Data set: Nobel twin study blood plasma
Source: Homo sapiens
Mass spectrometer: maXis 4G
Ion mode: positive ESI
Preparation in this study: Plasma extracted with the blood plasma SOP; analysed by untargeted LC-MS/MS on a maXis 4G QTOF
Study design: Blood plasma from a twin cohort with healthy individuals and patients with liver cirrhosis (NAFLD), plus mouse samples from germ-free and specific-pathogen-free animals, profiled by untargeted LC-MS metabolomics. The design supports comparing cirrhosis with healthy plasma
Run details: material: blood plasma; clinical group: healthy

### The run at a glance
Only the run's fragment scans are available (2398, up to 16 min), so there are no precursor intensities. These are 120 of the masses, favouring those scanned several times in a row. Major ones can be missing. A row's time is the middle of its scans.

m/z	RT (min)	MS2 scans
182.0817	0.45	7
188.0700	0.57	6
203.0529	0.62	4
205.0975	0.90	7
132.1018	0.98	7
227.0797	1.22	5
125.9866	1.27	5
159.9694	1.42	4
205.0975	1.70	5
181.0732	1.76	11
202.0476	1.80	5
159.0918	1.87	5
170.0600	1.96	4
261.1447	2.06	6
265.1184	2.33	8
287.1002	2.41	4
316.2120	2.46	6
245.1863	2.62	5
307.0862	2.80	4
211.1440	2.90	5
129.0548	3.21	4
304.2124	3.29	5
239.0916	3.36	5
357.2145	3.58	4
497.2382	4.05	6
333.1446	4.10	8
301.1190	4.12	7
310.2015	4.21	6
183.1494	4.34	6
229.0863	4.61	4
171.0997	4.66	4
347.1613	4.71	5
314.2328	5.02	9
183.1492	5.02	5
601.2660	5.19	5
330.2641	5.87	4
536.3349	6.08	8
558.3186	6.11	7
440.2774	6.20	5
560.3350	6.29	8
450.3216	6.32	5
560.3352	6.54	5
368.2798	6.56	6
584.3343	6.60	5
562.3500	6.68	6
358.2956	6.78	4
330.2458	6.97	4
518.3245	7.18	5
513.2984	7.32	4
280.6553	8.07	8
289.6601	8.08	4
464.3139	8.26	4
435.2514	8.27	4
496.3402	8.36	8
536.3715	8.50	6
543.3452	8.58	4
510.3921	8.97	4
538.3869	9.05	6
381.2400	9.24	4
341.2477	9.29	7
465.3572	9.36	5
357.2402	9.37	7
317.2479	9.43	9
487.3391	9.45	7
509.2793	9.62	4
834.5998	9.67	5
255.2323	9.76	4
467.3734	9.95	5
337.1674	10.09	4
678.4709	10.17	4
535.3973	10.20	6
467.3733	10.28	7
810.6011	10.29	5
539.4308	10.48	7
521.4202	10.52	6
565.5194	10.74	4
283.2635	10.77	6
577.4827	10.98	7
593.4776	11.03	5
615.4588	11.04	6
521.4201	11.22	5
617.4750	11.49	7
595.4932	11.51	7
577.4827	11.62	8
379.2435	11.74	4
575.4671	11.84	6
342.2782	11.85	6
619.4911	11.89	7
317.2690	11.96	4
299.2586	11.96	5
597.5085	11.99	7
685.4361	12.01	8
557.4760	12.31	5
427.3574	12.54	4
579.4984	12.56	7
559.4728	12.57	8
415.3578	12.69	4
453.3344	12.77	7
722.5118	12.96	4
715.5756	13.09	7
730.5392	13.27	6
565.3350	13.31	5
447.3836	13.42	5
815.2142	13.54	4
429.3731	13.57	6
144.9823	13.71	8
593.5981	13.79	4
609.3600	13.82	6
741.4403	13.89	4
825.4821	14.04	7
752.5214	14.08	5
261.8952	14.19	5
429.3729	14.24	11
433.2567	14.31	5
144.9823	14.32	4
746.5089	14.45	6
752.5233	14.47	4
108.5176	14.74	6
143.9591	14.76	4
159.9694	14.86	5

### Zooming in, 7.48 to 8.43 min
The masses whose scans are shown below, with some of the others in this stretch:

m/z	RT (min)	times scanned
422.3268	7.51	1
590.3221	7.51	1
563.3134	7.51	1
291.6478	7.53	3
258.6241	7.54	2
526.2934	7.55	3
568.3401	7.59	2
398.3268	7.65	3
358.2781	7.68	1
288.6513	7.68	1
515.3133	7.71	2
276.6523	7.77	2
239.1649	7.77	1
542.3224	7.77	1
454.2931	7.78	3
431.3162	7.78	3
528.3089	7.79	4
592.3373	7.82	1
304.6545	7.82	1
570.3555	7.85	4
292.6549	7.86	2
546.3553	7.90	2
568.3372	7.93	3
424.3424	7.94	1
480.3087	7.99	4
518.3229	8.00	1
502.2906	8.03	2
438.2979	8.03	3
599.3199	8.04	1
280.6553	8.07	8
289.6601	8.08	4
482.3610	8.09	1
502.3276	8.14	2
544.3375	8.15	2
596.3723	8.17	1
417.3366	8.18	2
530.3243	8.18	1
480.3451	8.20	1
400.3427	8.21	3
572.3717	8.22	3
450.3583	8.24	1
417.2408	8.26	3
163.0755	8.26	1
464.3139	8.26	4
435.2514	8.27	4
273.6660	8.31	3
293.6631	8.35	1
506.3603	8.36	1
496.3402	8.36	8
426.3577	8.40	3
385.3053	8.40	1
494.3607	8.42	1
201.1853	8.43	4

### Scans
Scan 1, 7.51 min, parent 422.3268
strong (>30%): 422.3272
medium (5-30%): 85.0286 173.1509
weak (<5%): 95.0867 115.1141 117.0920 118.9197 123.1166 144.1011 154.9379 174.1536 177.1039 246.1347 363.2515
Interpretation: CAR 18:3, C25H43NO4, [M+H]+; acylcarnitine by its class-specific fragments.
Peaks:
422.3272: C25H44NO4+ (precursor)
144.1011: C7H14NO2+
123.1166: C9H15+
117.0920: C6H13O2+
85.0286: C4H5O2+

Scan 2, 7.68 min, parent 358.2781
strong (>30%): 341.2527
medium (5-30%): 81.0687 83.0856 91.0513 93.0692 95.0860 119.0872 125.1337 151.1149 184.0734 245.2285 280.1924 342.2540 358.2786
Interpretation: Ion formula probably C20H40NO2S+. A better scan would help confirm this.

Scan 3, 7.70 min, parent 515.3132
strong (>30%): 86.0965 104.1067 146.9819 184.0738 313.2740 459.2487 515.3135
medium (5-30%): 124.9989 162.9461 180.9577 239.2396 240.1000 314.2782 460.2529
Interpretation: Fragments with one fitting formula: 104.1067 C5H14NO+, 86.0965 C5H12N+. Often a marker: 104.1067 (choline); isomers are possible.

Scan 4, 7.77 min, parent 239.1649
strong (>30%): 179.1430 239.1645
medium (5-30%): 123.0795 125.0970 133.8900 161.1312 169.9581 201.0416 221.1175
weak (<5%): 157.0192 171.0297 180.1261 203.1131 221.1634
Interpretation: Ion formula probably C14H23O3+. Estimated probability 0.57.
Peaks:
239.1645: C14H23O3+ (precursor)
179.1430: C12H19O+ loss of C2H4O2
125.0970: C8H13O+
Possible structures for C14H22O3 [M+H]+ (probability):
CC(=O)OC1C(=O)CCC2(C)CCCCC12C (0.07)
C=C(C)C1CC2OC2(C)C(OC(C)=O)C1(C)C (0.03)
other (0.90)

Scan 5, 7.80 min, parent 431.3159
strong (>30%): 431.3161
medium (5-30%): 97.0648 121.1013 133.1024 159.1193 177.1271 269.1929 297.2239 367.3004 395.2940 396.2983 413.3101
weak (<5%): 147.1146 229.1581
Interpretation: The ion is C27H43O4+. A better scan would help confirm this.

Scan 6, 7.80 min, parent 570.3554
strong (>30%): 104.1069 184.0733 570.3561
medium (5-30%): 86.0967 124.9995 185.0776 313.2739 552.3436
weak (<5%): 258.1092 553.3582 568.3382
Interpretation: Likely the lipid LPC 22:5 (C30H52NO7P, [M+H]+). Estimated probability 0.89.
Peaks:
570.3561: C30H53NO7P+ (precursor)
552.3436: C30H51NO6P+ loss of H2O
313.2739: C19H37O3+
184.0733: C5H15NO4P+
124.9995: C2H6O4P+
104.1069: C5H14NO+
86.0967: C5H12N+

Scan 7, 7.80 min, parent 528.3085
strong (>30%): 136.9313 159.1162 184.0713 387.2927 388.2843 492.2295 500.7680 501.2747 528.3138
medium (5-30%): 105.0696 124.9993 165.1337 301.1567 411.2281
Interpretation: Fragments with one fitting formula: 105.0696 C8H9+.

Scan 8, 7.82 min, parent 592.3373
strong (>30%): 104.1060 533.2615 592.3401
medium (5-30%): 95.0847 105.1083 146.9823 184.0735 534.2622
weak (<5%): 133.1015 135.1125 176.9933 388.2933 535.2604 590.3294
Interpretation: Comes out with scan 6, and the two masses fit one molecule, C30H52NO7P, as [M+H]+ there and [M+Na]+ here. That would make the ion C30H52NNaO7P+.

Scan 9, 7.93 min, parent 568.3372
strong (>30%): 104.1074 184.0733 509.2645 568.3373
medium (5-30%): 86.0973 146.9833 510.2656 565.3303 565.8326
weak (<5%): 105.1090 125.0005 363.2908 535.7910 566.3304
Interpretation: Ion C28H52NNaO7P+, likely [M+Na]+ of C28H52NO7P; structure open. Estimated probability 0.74. Class: Glycerophospholipids.
Peaks:
568.3373: C28H52NNaO7P+ (precursor)
509.2645: C25H43NaO7P+ loss of C3H9N
363.2908: C23H39O3+
146.9833: C4H4O4P+
104.1074: C5H14NO+
86.0973: C5H12N+

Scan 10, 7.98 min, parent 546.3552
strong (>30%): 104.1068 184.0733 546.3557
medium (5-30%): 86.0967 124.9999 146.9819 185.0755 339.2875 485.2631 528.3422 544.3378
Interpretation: Elutes with scan 9, and the two masses fit one molecule, C28H52NO7P, as [M+Na]+ there and [M+H]+ here. Likely the lipid LPC 20:3 (C28H52NO7P, [M+H]+). Estimated probability 0.72.
Peaks:
546.3557: C28H53NO7P+ (precursor)
184.0733: C5H15NO4P+
124.9999: C2H6O4P+
104.1068: C5H14NO+
86.0967: C5H12N+

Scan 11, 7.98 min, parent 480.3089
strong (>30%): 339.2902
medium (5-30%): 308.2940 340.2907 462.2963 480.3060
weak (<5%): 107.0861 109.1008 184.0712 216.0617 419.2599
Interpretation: Fragments are those of a lysophosphatidylethanolamine. Mass fits LPE 18:1, C23H46NO7P, as [M+H]+.
Peaks:
480.3060: C23H47NO7P+ (precursor)
462.2963: C23H45NO6P+ loss of H2O
339.2902: C21H39O3+
308.2940: C20H38NO+

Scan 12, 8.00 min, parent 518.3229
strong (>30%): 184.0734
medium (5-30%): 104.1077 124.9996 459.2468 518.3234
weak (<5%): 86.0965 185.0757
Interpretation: The ion is C24H50NNaO7P+. A better scan would help confirm this. Estimated probability 0.92.
Peaks:
459.2468: C21H41NaO7P+ loss of C3H9N
104.1077: C5H14NO+

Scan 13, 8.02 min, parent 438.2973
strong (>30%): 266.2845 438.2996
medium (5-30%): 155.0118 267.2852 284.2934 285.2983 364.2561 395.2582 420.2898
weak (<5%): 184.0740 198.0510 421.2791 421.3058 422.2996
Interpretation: Tentatively the lipid LPE O-16:1 (C21H44NO6P, [M+H]+). A better scan would help confirm this. Estimated probability 0.54.
Peaks:
438.2996: C21H45NO6P+ (precursor)
266.2845: C18H36N+
184.0740: C5H15NO4P+

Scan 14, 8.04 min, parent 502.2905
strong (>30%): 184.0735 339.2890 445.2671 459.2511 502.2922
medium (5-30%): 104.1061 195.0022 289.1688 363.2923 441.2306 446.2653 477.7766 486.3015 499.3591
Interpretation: Comes out with scan 11, and together they fit one molecule, C23H46NO7P, as [M+H]+ there and [M+Na]+ here. The ion is then C23H46NNaO7P+.

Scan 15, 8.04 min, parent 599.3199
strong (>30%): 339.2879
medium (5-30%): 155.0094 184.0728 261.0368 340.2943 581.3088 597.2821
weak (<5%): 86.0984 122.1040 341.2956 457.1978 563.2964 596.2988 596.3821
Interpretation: The ion is C27H52O12P+.

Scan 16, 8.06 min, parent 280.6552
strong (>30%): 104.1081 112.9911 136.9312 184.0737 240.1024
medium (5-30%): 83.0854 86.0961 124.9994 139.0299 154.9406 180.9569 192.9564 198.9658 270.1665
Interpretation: Reads as inorganic or metal-containing ion. A better scan would help confirm this. Estimated probability 0.78.

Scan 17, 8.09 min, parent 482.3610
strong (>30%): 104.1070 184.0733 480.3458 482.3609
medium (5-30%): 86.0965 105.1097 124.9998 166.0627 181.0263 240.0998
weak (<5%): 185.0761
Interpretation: Likely the lipid LPC O-16:0 (C24H52NO6P, [M+H]+). Estimated probability 0.74.
Peaks:
482.3609: C24H53NO6P+ (precursor)
240.0998: C8H19NO5P+
184.0733: C5H15NO4P+
181.0263: C5H10O5P+
166.0627: C5H13NO3P+
124.9998: C2H6O4P+
104.1070: C5H14NO+
86.0965: C5H12N+

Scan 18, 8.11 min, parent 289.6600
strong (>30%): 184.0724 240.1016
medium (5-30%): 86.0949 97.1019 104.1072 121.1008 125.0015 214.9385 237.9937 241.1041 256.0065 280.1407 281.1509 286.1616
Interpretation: Unknown.

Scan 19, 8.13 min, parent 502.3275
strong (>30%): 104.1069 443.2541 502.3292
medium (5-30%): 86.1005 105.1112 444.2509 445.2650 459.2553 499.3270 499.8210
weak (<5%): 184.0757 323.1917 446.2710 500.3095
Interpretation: Likely the lipid LPC O-16:1 (C24H50NO6P, [M+Na]+). Estimated probability 0.71.
Peaks:
502.3292: C24H50NNaO6P+ (precursor)
443.2541: C21H41NaO6P+ loss of C3H9N
104.1069: C5H14NO+

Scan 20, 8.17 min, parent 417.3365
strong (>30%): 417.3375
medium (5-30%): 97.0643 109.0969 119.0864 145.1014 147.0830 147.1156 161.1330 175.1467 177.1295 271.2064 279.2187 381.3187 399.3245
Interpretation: The ion is C27H45O3+.

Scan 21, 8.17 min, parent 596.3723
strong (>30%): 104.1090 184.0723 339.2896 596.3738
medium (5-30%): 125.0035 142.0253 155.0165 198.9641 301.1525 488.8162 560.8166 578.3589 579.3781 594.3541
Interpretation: Ion C32H55NO7P+, likely [M+H]+ of C32H54NO7P; structure open. Estimated probability 0.92. Class: Glycerophospholipids.
Peaks:
596.3738: C32H55NO7P+ (precursor)
578.3589: C32H53NO6P+ loss of H2O
339.2896: C21H39O3+

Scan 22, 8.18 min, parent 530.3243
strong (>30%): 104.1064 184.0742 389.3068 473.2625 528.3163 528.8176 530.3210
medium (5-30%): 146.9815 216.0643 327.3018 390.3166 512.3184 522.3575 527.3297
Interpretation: Fragments with one fitting formula: 104.1064 C5H14NO+. Often a marker: 104.1064 (choline); isomers are possible.

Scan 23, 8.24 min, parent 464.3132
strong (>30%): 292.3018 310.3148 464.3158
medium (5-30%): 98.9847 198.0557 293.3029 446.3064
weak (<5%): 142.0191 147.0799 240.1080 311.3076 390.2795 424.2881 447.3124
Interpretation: The ion is C23H47NO6P+.

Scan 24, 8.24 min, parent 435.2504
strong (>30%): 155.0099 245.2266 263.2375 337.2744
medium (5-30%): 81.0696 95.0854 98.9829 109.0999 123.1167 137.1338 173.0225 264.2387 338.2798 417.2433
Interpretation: Tentatively the lipid LPA 18:2 (C21H39O7P, [M+H]+). Estimated probability 0.56.
Peaks:
337.2744: C21H37O3+ loss of H3PO4
263.2375: C18H31O+
245.2266: C18H29+
155.0099: C3H8O5P+
123.1167: C9H15+
95.0854: C7H11+
81.0696: C6H9+

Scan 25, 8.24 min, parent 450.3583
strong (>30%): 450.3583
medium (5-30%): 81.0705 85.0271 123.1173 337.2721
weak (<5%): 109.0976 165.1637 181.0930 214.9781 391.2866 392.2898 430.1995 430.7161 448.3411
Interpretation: [M+H]+ of CAR 20:3, C27H47NO4 (rule-based lipid annotation). Double-bond position and branching are not determined.
Peaks:
450.3583: C27H48NO4+ (precursor)
165.1637: C12H21+
123.1173: C9H15+
81.0705: C6H9+

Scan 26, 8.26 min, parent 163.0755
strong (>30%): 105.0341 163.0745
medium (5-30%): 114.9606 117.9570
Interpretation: Ion C10H11O2+, likely [M+H]+ of C10H10O2; structure open. Estimated probability 0.90.
Peaks:
163.0745: C10H11O2+ (precursor)
105.0341: C7H5O+ loss of C3H6O
Possible structures for C10H10O2 [M+H]+ (probability):
Allyl benzoate, C=CCOC(=O)c1ccccc1 (0.34)
Benzoylacetone, CC(=O)CC(=O)c1ccccc1 (0.11)
1-(7-methoxycyclohepta-1,3,4,6-tetraen-1-yl)ethanone, COC1=CC=C=CC=C1C(C)=O (0.05)
other (0.50)

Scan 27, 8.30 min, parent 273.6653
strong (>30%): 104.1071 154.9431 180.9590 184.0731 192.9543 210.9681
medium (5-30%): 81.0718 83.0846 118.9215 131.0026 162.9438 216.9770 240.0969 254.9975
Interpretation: Reads as inorganic or metal-containing ion. A better scan would help confirm this. Estimated probability 0.78.

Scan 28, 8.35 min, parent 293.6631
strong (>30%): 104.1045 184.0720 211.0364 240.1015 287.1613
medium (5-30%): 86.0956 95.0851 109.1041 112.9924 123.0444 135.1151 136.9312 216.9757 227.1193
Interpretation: Unknown.

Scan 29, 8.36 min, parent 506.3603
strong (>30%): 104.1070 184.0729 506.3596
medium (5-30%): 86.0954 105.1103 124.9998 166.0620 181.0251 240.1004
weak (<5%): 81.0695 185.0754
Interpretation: Tentatively the lipid LPC O-18:2 (C26H52NO6P, [M+H]+). Estimated probability 0.50.
Peaks:
506.3596: C26H53NO6P+ (precursor)
240.1004: C8H19NO5P+
184.0729: C5H15NO4P+
166.0620: C5H13NO3P+
124.9998: C2H6O4P+
104.1070: C5H14NO+

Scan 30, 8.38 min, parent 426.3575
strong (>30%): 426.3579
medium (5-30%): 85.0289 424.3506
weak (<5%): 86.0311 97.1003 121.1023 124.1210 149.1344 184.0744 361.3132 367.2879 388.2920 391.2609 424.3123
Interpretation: Ion formula probably C25H48NO4+.

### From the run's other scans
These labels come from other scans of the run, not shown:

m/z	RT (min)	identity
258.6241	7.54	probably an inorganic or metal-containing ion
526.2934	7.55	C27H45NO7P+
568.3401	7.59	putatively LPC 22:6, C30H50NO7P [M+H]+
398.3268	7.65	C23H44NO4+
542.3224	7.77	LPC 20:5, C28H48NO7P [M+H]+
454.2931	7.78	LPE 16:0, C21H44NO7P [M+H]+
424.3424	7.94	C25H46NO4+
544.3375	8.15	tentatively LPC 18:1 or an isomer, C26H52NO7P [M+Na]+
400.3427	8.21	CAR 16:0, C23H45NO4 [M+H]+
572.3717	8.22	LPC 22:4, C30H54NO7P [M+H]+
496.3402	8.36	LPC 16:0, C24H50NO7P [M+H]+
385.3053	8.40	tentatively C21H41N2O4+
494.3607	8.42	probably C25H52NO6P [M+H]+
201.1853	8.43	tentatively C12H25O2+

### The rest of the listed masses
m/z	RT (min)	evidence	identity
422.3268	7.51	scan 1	CAR 18:3, C25H43NO4 [M+H]+
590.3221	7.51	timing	probably [M+Na]+ of the molecule that gives 568.3401 (putatively LPC 22:6)
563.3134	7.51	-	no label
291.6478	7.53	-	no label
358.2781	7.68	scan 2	tentatively C20H40NO2S+
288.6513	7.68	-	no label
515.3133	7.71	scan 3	no label
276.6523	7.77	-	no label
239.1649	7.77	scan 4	tentatively C14H23O3+
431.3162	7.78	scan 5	probably C27H43O4+
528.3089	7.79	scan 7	no label
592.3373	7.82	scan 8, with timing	probably [M+Na]+ of the molecule that gives 570.3555 (likely LPC 22:5)
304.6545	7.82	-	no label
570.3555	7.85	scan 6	likely LPC 22:5, C30H52NO7P [M+H]+
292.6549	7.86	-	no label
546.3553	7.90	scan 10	likely LPC 20:3, C28H52NO7P [M+H]+
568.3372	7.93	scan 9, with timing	probably [M+Na]+ of the molecule that gives 546.3553 (likely LPC 20:3)
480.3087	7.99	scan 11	LPE 18:1, C23H46NO7P [M+H]+
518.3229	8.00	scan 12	probably C24H50NNaO7P+
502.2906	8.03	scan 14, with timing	probably [M+Na]+ of the molecule that gives 480.3087 (LPE 18:1)
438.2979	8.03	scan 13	tentatively LPE O-16:1, C21H44NO6P [M+H]+
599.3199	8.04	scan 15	probably C27H52O12P+
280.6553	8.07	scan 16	probably an inorganic or metal-containing ion
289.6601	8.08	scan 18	no label
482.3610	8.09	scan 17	likely LPC O-16:0, C24H52NO6P [M+H]+
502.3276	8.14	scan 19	likely LPC O-16:1, C24H50NO6P [M+Na]+
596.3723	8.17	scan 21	probably C32H54NO7P [M+H]+
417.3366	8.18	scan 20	probably C27H45O3+
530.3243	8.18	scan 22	no label
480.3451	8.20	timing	probably [M+H]+ of the molecule that gives 502.3276 (likely LPC O-16:1)
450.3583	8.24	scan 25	CAR 20:3, C27H47NO4 [M+H]+
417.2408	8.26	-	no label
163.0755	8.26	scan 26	probably C10H10O2 [M+H]+
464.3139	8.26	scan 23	probably C23H47NO6P+
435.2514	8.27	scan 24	tentatively LPA 18:2, C21H39O7P [M+H]+
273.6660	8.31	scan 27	probably an inorganic or metal-containing ion
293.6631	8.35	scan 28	no label
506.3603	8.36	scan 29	tentatively LPC O-18:2, C26H52NO6P [M+H]+
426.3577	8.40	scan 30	tentatively C25H48NO4+

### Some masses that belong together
- At 7.59 min, 2 masses probably come from one molecule, putatively LPC 22:6 (C30H50NO7P): 568.3401 [M+H]+ and 590.3221 [M+Na]+.
- At 7.85 min, 2 masses probably come from one molecule, likely LPC 22:5 (C30H52NO7P): 570.3555 [M+H]+ and 592.3373 [M+Na]+.
- At 7.90 min, 2 masses probably come from one molecule, likely LPC 20:3 (C28H52NO7P): 546.3553 [M+H]+ and 568.3372 [M+Na]+.
- At 7.99 min, 2 masses probably come from one molecule, LPE 18:1 (C23H46NO7P): 480.3087 [M+H]+ and 502.2906 [M+Na]+.
- At 8.14 min, 2 masses probably come from one molecule, likely LPC O-16:1 (C24H50NO6P): 502.3276 [M+Na]+ and 480.3451 [M+H]+.